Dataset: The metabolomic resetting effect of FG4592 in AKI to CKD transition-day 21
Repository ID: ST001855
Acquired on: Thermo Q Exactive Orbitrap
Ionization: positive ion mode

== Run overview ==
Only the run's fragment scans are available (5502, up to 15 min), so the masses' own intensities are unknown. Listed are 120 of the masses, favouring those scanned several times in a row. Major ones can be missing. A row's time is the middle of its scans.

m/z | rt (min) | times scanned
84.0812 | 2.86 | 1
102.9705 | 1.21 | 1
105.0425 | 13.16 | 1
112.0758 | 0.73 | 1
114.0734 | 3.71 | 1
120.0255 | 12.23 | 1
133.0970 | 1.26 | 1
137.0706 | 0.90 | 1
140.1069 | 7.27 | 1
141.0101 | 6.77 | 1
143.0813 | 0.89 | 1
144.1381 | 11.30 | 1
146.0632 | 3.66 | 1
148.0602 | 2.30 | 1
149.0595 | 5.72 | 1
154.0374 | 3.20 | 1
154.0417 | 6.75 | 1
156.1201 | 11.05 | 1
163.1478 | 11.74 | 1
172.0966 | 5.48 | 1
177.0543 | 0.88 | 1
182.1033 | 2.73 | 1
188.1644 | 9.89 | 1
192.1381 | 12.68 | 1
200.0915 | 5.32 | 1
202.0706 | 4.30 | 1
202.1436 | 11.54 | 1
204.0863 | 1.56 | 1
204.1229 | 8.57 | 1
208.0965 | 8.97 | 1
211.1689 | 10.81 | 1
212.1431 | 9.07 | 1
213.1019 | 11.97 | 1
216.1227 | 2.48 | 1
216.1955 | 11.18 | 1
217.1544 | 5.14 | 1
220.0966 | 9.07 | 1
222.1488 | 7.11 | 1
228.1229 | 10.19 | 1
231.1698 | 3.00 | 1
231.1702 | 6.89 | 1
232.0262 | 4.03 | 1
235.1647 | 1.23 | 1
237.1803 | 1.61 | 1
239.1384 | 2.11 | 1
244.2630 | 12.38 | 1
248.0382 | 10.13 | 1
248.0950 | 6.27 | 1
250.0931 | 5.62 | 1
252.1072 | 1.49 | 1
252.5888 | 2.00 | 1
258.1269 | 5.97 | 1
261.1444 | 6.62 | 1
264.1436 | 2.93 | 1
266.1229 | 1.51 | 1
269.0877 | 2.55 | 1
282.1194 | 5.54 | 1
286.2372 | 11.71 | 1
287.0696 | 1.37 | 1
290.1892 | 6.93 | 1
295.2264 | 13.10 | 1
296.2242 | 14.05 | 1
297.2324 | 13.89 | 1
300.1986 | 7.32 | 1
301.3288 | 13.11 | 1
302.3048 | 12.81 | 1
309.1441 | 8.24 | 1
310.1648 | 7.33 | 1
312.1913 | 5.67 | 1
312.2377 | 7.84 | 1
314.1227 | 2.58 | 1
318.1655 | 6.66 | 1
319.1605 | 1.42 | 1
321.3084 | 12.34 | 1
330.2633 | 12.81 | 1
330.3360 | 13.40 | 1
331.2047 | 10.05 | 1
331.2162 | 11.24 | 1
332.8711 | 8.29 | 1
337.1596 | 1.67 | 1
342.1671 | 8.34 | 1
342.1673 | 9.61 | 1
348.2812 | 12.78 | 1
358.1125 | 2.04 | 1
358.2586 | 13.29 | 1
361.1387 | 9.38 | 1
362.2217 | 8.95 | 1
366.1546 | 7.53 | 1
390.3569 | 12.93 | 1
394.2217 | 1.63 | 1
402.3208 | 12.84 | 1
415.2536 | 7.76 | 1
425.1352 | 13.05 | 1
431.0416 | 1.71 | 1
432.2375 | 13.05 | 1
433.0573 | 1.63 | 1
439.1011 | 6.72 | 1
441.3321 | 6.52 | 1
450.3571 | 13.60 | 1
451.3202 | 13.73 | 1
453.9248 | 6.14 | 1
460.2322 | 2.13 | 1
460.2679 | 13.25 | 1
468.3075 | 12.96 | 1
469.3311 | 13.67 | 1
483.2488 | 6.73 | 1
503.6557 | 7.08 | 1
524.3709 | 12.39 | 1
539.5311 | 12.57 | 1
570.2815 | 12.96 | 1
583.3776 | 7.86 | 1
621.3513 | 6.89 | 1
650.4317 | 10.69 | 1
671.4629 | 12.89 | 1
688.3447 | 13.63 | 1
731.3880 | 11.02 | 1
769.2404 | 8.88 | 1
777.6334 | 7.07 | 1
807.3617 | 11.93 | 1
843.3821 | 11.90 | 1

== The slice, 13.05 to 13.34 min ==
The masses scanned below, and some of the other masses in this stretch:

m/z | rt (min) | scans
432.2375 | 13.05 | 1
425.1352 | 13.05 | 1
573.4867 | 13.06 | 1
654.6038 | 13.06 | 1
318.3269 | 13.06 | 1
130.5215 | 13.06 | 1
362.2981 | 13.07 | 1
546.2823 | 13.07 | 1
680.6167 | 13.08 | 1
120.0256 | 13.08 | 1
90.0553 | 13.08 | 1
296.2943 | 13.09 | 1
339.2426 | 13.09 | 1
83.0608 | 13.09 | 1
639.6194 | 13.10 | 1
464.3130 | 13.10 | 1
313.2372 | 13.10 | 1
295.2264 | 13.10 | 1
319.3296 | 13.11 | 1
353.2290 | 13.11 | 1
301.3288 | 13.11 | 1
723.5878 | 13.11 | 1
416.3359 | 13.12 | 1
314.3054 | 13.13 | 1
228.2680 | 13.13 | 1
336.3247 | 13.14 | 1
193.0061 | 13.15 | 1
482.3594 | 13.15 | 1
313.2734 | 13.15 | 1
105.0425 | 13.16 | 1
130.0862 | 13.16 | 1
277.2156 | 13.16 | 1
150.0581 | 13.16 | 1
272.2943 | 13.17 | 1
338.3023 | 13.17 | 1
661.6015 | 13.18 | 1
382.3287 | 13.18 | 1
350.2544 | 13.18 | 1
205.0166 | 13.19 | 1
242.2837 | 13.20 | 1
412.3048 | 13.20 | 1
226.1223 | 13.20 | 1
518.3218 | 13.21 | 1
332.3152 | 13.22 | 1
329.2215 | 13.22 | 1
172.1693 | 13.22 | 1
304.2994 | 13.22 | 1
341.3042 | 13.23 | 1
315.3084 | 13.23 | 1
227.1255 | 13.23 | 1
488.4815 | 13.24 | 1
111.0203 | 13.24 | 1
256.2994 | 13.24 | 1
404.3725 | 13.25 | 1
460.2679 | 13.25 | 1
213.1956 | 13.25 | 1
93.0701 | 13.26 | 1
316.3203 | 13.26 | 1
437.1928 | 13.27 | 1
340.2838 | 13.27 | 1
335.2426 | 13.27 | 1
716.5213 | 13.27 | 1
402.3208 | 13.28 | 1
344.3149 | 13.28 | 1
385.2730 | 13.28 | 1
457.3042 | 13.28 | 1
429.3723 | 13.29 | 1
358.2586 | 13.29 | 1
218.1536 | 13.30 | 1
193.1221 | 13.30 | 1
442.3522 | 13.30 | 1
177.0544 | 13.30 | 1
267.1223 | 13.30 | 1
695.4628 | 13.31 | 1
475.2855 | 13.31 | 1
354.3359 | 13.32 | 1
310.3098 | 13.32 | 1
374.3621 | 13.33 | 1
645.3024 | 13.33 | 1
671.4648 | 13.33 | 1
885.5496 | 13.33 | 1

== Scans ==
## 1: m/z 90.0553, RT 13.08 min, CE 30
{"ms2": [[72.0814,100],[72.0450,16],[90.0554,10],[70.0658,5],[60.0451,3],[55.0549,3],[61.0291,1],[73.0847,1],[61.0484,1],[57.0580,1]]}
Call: The ion is C3H8NO2+. Much of the strong signal is not assigned to this ion. The spectrum may be mixed.

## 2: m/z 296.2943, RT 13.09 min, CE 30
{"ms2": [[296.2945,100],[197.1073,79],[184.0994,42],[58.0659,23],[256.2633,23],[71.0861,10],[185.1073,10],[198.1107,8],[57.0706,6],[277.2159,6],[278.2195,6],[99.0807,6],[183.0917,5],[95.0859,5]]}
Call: Best ion formula, uncertain: C19H38NO+. The spectrum may be mixed.

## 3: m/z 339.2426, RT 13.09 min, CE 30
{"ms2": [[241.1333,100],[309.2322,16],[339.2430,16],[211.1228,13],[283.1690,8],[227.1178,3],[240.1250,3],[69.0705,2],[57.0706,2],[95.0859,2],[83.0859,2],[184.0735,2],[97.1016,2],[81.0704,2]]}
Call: The ion is C22H31N2O+.
Peak formulas, by exact mass: 211.1228 = C14H15N2+ (C8H16O lost); 241.1333 = C15H17N2O+ (C7H14 lost); 309.2322 = C21H29N2+ (CH2O lost); 339.2430 = precursor

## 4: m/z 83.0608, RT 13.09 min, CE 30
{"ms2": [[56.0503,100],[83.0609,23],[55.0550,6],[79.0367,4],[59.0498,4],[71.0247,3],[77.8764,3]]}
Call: Tentatively Fomepizole, Cc1cn[nH]c1 (C4H6N2, [M+H]+).
Chance of each structure for C4H6N2 [M+H]+: Fomepizole, Cc1cn[nH]c1 0.53; 4-methylimidazole, Cc1cnc[nH]1 0.06; N-methylpyrazole, Cn1cccn1 0.03; not listed 0.38
Peak formulas, by exact mass: 56.0503 = C3H6N+ (HCN lost); 83.0609 = precursor

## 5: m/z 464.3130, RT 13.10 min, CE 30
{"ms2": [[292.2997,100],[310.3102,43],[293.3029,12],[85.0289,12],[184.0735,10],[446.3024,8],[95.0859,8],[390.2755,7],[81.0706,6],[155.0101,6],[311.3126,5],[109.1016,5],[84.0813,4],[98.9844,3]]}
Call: Likely formula C23H46NO6P ([M+H]+, ion C23H47NO6P+).
Chance of each structure for C23H46NO6P [M+H]+: CCCCCC=CCC=CCCCCCCCCNCCOP(=O)(O)OCC(O)CO (in silico) 0.13; not listed 0.87
Peak formulas, by exact mass: 81.0706 = C6H9+; 85.0289 = C4H5O2+; 95.0859 = C7H11+; 109.1016 = C8H13+; 155.0101 = C3H8O5P+; 184.0735 = C5H15NO4P+; 292.2997 = C20H38N+ (C3H9O6P lost); 310.3102 = C20H40NO+ (C3H7O5P lost); 446.3024 = C23H45NO5P+ (H2O lost)

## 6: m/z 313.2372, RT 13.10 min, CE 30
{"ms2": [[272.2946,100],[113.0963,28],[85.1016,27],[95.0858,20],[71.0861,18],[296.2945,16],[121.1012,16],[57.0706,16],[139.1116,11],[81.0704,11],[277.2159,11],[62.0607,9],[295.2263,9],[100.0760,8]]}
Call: Best ion formula, uncertain: C18H33O4+.
Peak formulas, by exact mass: 57.0706 = C4H9+; 71.0861 = C5H11+; 81.0704 = C6H9+; 85.1016 = C6H13+; 95.0858 = C7H11+; 113.0963 = C7H13O+; 121.1012 = C9H13+ (C9H20O4 lost); 139.1116 = C9H15O+ (C9H18O3 lost); 277.2159 = C18H29O2+ (2 H2O lost); 295.2263 = C18H31O3+ (H2O lost)

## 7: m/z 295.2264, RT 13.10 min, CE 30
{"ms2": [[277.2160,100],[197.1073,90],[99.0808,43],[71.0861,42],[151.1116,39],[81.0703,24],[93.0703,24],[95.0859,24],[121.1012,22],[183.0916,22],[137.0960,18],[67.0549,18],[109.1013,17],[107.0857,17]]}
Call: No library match. No formula scored well. Losses from the precursor: H2O to 277.2160. By mass alone: 151.1116 C10H15O+, 137.0960 C9H13O+, 121.1012 C9H13+, 109.1013 C8H13+, 107.0857 C8H11+, 99.0808 C6H11O+, 95.0859 C7H11+, 93.0703 C7H9+, 81.0703 C6H9+, 71.0861 C5H11+, 67.0549 C5H7+.

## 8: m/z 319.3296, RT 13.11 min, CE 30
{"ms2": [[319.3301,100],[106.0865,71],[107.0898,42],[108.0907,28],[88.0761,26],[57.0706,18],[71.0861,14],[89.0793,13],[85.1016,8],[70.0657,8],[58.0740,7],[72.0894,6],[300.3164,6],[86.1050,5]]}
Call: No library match. No formula scored well. By mass alone: 106.0865 C4H12NO2+, 88.0761 C4H10NO+, 85.1016 C6H13+, 71.0861 C5H11+, 70.0657 C4H8N+, 57.0706 C4H9+.

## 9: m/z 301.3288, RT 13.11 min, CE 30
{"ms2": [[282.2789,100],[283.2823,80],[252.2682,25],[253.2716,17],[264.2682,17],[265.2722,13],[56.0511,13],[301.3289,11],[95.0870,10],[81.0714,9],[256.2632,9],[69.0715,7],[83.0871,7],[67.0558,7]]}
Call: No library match. No formula scored well. The spectrum may be mixed.

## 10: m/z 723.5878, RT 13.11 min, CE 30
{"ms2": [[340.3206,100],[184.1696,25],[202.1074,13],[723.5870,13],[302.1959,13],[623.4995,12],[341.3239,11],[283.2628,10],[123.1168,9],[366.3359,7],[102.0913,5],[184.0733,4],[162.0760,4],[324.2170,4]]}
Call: Best ion formula, uncertain: C42H79N2O7+.
Peak formulas, by exact mass: 102.0913 = C5H12NO+; 123.1168 = C9H15+; 162.0760 = C6H12NO4+; 184.1696 = C11H22NO+; 202.1074 = C9H16NO4+; 283.2628 = C18H35O2+; 302.1959 = C15H28NO5+; 324.2170 = C18H30NO4+; 340.3206 = C21H42NO2+; 366.3359 = C23H44NO2+; 623.4995 = C36H67N2O6+ (C6H12O lost); 723.5870 = precursor

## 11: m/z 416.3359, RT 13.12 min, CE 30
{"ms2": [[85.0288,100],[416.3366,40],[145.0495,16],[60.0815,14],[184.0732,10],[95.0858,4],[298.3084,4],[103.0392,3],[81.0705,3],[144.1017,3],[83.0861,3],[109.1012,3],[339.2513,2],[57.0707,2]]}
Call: CAR 16:0;O, C23H45NO5, [M+H]+; acylcarnitine by its class-specific fragments.
Peak formulas, by exact mass: 60.0815 = C3H10N+; 85.0288 = C4H5O2+; 95.0858 = C7H11+; 145.0495 = C6H9O4+; 416.3366 = precursor

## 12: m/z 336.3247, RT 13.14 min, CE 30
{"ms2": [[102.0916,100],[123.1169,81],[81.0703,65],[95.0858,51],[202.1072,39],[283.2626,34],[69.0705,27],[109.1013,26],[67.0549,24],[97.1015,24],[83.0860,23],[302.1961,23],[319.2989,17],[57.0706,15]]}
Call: The ion is C22H42NO+.
Peak formulas, by exact mass: 57.0706 = C4H9+; 67.0549 = C5H7+; 69.0705 = C5H9+; 81.0703 = C6H9+; 83.0860 = C6H11+; 95.0858 = C7H11+; 97.1015 = C7H13+; 102.0916 = C5H12NO+; 109.1013 = C8H13+; 123.1169 = C9H15+; 319.2989 = C22H39O+ (NH3 lost)

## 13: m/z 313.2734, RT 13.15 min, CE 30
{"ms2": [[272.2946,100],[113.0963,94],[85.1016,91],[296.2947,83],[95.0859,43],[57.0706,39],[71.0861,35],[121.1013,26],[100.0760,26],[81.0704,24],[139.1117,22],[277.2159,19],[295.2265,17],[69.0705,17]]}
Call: The ion is C19H37O3+. The spectrum may be mixed.
Peak formulas, by exact mass: 57.0706 = C4H9+; 69.0705 = C5H9+; 71.0861 = C5H11+; 81.0704 = C6H9+; 85.1016 = C6H13+; 95.0859 = C7H11+; 113.0963 = C7H13O+; 121.1013 = C9H13+; 139.1117 = C9H15O+ (C10H22O2 lost)

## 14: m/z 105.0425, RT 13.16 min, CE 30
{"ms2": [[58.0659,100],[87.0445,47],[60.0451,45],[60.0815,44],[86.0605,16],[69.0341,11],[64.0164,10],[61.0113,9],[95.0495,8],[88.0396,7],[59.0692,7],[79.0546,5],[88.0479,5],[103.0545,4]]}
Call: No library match. No formula scored well. By mass alone: 88.0396 C3H6NO2+, 60.0451 C2H6NO+.

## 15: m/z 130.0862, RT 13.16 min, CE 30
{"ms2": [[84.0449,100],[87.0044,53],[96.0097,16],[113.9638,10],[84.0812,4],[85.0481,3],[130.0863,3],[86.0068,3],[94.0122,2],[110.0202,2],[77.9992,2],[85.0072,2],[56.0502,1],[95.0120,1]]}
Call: Best ion formula, uncertain: C6H12NO2+. Possibly formed in the source. The spectrum may be mixed.
Peak formulas, by exact mass: 84.0449 = C4H6NO+ (C2H6O lost); 84.0812 = C5H10N+ (CH2O2 lost); 130.0863 = precursor

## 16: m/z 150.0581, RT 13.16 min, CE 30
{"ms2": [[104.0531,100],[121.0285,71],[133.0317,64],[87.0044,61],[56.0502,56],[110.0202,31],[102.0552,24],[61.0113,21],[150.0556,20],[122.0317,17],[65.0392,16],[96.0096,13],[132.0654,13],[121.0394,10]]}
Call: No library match. No formula scored well. Losses from the precursor: NH3 to 133.0317, CH2O2 to 104.0531. By mass alone: 102.0552 C4H8NO2+. The spectrum may be mixed.

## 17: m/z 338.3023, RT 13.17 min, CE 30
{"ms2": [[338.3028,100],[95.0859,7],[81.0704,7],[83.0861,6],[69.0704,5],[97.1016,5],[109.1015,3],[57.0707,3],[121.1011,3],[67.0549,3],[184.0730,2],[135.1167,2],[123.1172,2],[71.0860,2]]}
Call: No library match. No formula scored well. By mass alone: 135.1167 C10H15+, 123.1172 C9H15+, 121.1011 C9H13+, 109.1015 C8H13+, 97.1016 C7H13+, 95.0859 C7H11+, 83.0861 C6H11+, 81.0704 C6H9+, 71.0860 C5H11+, 69.0704 C5H9+, 67.0549 C5H7+.

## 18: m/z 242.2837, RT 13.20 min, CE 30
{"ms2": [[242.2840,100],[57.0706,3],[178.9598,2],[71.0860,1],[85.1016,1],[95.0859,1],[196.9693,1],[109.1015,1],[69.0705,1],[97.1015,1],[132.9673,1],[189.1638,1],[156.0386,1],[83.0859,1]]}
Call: The ion is C16H36N+.

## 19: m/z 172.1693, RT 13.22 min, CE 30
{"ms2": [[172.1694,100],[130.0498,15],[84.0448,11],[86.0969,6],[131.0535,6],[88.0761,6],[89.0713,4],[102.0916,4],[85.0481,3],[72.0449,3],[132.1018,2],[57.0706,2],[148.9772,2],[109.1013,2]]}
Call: Likely formula C10H21NO ([M+H]+, ion C10H22NO+).

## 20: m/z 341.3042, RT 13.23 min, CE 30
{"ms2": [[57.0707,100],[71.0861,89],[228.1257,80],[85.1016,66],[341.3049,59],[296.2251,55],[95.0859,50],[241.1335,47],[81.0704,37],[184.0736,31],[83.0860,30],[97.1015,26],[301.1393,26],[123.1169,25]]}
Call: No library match. No formula scored well. By mass alone: 123.1169 C9H15+, 97.1015 C7H13+, 95.0859 C7H11+, 85.1016 C6H13+, 83.0860 C6H11+, 81.0704 C6H9+, 71.0861 C5H11+.

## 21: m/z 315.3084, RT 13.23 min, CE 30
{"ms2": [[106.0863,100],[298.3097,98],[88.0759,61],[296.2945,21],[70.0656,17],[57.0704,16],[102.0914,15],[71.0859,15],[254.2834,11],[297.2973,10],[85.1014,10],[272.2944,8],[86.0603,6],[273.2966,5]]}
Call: Likely formula C19H39NO2 ([M+H]+, ion C19H40NO2+). The selected precursor is its M+1 isotope peak.

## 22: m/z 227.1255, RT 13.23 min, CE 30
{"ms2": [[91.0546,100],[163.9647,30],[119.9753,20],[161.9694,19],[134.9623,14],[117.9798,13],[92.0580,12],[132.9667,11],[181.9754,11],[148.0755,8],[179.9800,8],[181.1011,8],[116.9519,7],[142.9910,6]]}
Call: Best ion formula, uncertain: C15H16NO+. The selected precursor is its M+1 isotope peak.

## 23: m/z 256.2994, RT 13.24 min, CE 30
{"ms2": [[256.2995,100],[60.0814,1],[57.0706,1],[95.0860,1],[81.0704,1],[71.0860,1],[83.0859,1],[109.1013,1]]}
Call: The ion is C17H38N+. A better scan would help confirm this.
Peak formulas, by exact mass: 57.0706 = C4H9+ (C13H29N lost); 60.0814 = C3H10N+ (C14H28 lost); 71.0860 = C5H11+ (C12H27N lost); 83.0859 = C6H11+; 256.2995 = precursor

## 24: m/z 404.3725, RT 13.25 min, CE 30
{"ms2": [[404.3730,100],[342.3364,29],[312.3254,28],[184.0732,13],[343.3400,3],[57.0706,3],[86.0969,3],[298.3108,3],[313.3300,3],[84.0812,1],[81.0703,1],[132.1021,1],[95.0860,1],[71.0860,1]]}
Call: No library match. No formula scored well. By mass alone: 86.0969 C5H12N+, 84.0812 C5H10N+, 57.0706 C4H9+.

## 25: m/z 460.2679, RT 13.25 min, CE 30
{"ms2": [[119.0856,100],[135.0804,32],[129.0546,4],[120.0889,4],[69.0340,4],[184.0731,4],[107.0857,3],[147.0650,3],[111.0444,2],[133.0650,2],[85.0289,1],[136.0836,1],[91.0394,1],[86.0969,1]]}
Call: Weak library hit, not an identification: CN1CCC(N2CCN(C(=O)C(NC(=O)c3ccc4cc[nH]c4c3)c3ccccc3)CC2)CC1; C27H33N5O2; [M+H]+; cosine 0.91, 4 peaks. Candidate ion formulas, none certain: C26H38NO6+, score 0.56. Under C26H38NO6+: assigned ions: 135.0804 C9H11O+, 129.0546 C6H9O3+, 119.0856 C9H11+, 69.0340 C4H5O+.

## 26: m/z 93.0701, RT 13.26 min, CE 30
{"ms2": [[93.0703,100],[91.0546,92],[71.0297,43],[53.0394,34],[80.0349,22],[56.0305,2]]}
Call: Best ion formula, uncertain: C7H9+. Possibly formed in the source. The spectrum may be mixed.

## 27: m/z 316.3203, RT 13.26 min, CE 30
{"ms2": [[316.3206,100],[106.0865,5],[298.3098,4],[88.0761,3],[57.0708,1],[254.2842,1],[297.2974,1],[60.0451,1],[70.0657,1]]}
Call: Tentatively 2-[2-hydroxyethyl(pentadecyl)amino]ethanol, CCCCCCCCCCCCCCCN(CCO)CCO or a related isomer (C19H41NO2, [M+H]+).
Peak formulas, by exact mass: 57.0708 = C4H9+; 60.0451 = C2H6NO+; 70.0657 = C4H8N+; 88.0761 = C4H10NO+; 106.0865 = C4H12NO2+; 254.2842 = C17H36N+ (C2H6O2 lost); 298.3098 = C19H40NO+ (H2O lost); 316.3206 = precursor

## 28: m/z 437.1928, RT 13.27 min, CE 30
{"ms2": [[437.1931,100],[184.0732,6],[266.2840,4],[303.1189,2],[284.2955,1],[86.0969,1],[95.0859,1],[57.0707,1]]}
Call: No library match. No formula scored well. By mass alone: 95.0859 C7H11+, 86.0969 C5H12N+.

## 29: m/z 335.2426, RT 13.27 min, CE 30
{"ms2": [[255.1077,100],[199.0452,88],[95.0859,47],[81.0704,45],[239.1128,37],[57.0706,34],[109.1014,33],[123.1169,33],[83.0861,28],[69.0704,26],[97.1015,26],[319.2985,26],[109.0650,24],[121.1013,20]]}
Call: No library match. No formula scored well. By mass alone: 123.1169 C9H15+, 121.1013 C9H13+, 109.1014 C8H13+, 109.0650 C7H9O+, 97.1015 C7H13+, 95.0859 C7H11+, 83.0861 C6H11+, 81.0704 C6H9+, 69.0704 C5H9+, 57.0706 C4H9+.

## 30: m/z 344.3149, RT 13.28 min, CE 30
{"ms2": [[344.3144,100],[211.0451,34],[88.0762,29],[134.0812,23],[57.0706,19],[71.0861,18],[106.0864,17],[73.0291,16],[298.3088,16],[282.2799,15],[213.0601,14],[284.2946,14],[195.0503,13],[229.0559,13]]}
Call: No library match. No formula scored well. Losses from the precursor: C2H4O2 to 284.2946. By mass alone: 134.0812 C5H12NO3+, 106.0864 C4H12NO2+, 88.0762 C4H10NO+, 73.0291 C3H5O2+, 71.0861 C5H11+, 57.0706 C4H9+.

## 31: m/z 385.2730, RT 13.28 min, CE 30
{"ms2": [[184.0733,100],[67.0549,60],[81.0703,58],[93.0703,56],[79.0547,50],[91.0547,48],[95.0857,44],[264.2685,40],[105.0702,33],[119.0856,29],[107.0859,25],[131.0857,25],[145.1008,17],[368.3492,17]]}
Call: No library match. No formula scored well. By mass alone: 145.1008 C11H13+, 131.0857 C10H11+, 119.0856 C9H11+, 107.0859 C8H11+, 105.0702 C8H9+, 95.0857 C7H11+, 93.0703 C7H9+, 91.0547 C7H7+, 81.0703 C6H9+, 79.0547 C6H7+, 67.0549 C5H7+. Often a marker: 91.0547 (benzyl or tropylium); isomers are possible.

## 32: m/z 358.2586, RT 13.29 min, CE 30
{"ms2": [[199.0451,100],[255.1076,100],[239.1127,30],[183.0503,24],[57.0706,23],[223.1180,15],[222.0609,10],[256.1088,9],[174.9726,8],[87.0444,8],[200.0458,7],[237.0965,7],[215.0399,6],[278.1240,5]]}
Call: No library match. No formula scored well. By mass alone: 87.0444 C4H7O2+, 57.0706 C4H9+.

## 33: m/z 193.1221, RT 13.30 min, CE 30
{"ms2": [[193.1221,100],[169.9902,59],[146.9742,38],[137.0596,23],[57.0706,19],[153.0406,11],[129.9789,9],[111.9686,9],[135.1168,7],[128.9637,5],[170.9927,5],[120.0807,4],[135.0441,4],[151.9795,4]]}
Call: Likely formula C12H16O2 ([M+H]+, ion C12H17O2+). The spectrum may be mixed.

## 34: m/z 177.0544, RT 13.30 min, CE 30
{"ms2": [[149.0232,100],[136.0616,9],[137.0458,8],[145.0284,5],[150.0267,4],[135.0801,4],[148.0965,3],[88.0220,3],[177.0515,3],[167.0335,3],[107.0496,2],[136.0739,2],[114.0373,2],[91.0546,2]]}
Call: Tentatively Monoethyl phthalate, CCOC(=O)c1ccccc1C(=O)O (C10H10O4, [M+H-H2O]+). A better scan would help confirm this.
Chance of each structure for C10H10O4 [M+H-H2O]+: Monoethyl phthalate, CCOC(=O)c1ccccc1C(=O)O 0.59; not listed 0.41
Peak formulas, by exact mass: 145.0284 = C9H5O2+ (CH4O lost); 149.0232 = C8H5O3+ (C2H4 lost)

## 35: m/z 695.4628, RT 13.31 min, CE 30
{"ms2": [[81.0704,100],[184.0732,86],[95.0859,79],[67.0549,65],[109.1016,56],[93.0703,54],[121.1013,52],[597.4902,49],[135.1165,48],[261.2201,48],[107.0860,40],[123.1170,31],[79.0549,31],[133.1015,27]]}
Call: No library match. Candidate ion formulas, none certain: C39H68O8P+, score 0.77; C37H69NaO8P+, score 0.12; C44H64NaO5+, score 0.09. If right, neutral C39H67O8P, [M+H]+. Under C39H68O8P+: peaks explained: 597.4902 C39H65O4+, 135.1165 C10H15+, 133.1015 C10H13+, 123.1170 C9H15+, 121.1013 C9H13+, 109.1016 C8H13+, 107.0860 C8H11+, 95.0859 C7H11+, 93.0703 C7H9+, 81.0704 C6H9+, 79.0549 C6H7+, 67.0549 C5H7+.

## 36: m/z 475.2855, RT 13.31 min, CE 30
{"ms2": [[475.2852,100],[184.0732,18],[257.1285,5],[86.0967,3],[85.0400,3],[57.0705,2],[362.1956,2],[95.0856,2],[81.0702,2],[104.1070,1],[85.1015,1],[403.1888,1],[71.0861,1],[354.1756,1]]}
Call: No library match. No formula scored well. By mass alone: 104.1070 C5H14NO+, 95.0856 C7H11+, 86.0967 C5H12N+, 85.1015 C6H13+, 85.0400 C3H5N2O+, 81.0702 C6H9+, 71.0861 C5H11+, 57.0705 C4H9+.

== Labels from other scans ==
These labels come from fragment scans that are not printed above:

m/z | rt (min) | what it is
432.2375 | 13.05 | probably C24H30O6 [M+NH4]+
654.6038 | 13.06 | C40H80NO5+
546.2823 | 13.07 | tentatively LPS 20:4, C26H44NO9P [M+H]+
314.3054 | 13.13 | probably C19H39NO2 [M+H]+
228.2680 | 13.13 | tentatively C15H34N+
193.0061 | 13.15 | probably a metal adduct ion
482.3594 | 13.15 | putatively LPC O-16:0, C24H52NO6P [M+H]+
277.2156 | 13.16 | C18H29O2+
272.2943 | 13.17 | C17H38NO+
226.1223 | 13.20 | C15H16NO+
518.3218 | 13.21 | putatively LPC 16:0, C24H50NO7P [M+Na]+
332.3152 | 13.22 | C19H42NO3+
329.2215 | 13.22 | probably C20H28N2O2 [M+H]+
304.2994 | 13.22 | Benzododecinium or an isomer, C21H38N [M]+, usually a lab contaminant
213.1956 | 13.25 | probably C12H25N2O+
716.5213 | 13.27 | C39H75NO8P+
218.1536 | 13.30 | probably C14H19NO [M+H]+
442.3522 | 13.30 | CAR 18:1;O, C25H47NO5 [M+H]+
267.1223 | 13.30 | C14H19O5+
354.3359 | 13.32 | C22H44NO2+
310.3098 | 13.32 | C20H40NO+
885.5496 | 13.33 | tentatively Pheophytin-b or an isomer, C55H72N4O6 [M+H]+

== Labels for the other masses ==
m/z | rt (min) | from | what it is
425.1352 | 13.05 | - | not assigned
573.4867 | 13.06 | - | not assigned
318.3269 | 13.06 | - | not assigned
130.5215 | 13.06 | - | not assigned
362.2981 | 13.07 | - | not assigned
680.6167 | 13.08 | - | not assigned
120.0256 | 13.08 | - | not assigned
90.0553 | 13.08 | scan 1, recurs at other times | probably C3H8NO2+ (the spectrum may be mixed) (perhaps background, or a peak's tail)
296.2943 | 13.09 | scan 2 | tentatively C19H38NO+ (the spectrum may be mixed)
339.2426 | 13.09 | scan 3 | C22H31N2O+
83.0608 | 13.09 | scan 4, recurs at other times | tentatively Fomepizole, C4H6N2 [M+H]+ (perhaps background, or a peak's tail)
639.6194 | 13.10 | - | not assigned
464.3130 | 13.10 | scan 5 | probably C23H46NO6P [M+H]+
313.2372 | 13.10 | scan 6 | tentatively C18H33O4+
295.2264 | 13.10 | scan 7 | not assigned
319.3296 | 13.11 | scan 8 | not assigned
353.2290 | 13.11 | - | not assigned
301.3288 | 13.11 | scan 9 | not assigned
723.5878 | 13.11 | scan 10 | tentatively C42H79N2O7+
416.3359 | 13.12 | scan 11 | CAR 16:0;O, C23H45NO5 [M+H]+
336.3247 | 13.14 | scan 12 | C22H42NO+
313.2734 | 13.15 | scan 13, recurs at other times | C19H37O3+ (the spectrum may be mixed) (perhaps background, or a peak's tail)
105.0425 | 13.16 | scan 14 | not assigned
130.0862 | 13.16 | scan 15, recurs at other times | tentatively C6H12NO2+ (the spectrum may be mixed) (perhaps background, or a peak's tail)
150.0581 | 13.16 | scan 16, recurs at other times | not assigned (perhaps background, or a peak's tail)
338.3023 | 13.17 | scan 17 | not assigned
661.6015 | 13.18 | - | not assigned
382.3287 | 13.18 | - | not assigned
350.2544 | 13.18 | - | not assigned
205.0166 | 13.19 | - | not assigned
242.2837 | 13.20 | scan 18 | probably C16H36N+
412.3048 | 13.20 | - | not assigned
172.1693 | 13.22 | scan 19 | probably C10H21NO [M+H]+
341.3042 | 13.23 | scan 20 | not assigned
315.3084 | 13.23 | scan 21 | perhaps an isotope peak of C19H40NO2+
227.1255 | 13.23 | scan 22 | perhaps an isotope peak of C15H16NO+
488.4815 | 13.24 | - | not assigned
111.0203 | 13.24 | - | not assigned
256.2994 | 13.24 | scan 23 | probably C17H38N+
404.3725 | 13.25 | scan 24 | not assigned
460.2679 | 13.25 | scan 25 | not assigned
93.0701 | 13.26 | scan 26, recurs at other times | tentatively C7H9+ (the spectrum may be mixed) (perhaps background, or a peak's tail)
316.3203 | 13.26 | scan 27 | tentatively 2-[2-hydroxyethyl(pentadecyl)amino]ethanol or an isomer, C19H41NO2 [M+H]+, usually a lab contaminant
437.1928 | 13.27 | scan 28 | not assigned
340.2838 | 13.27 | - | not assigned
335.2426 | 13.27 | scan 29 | not assigned
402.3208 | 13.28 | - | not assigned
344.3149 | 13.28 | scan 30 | not assigned
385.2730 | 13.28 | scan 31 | not assigned
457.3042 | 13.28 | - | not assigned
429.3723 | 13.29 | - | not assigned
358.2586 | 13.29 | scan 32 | not assigned
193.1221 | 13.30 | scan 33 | probably C12H16O2 [M+H]+ (the spectrum may be mixed)
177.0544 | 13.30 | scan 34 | tentatively Monoethyl phthalate, C10H10O4 [M+H-H2O]+, usually a lab contaminant
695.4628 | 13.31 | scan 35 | not assigned
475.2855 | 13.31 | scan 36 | not assigned
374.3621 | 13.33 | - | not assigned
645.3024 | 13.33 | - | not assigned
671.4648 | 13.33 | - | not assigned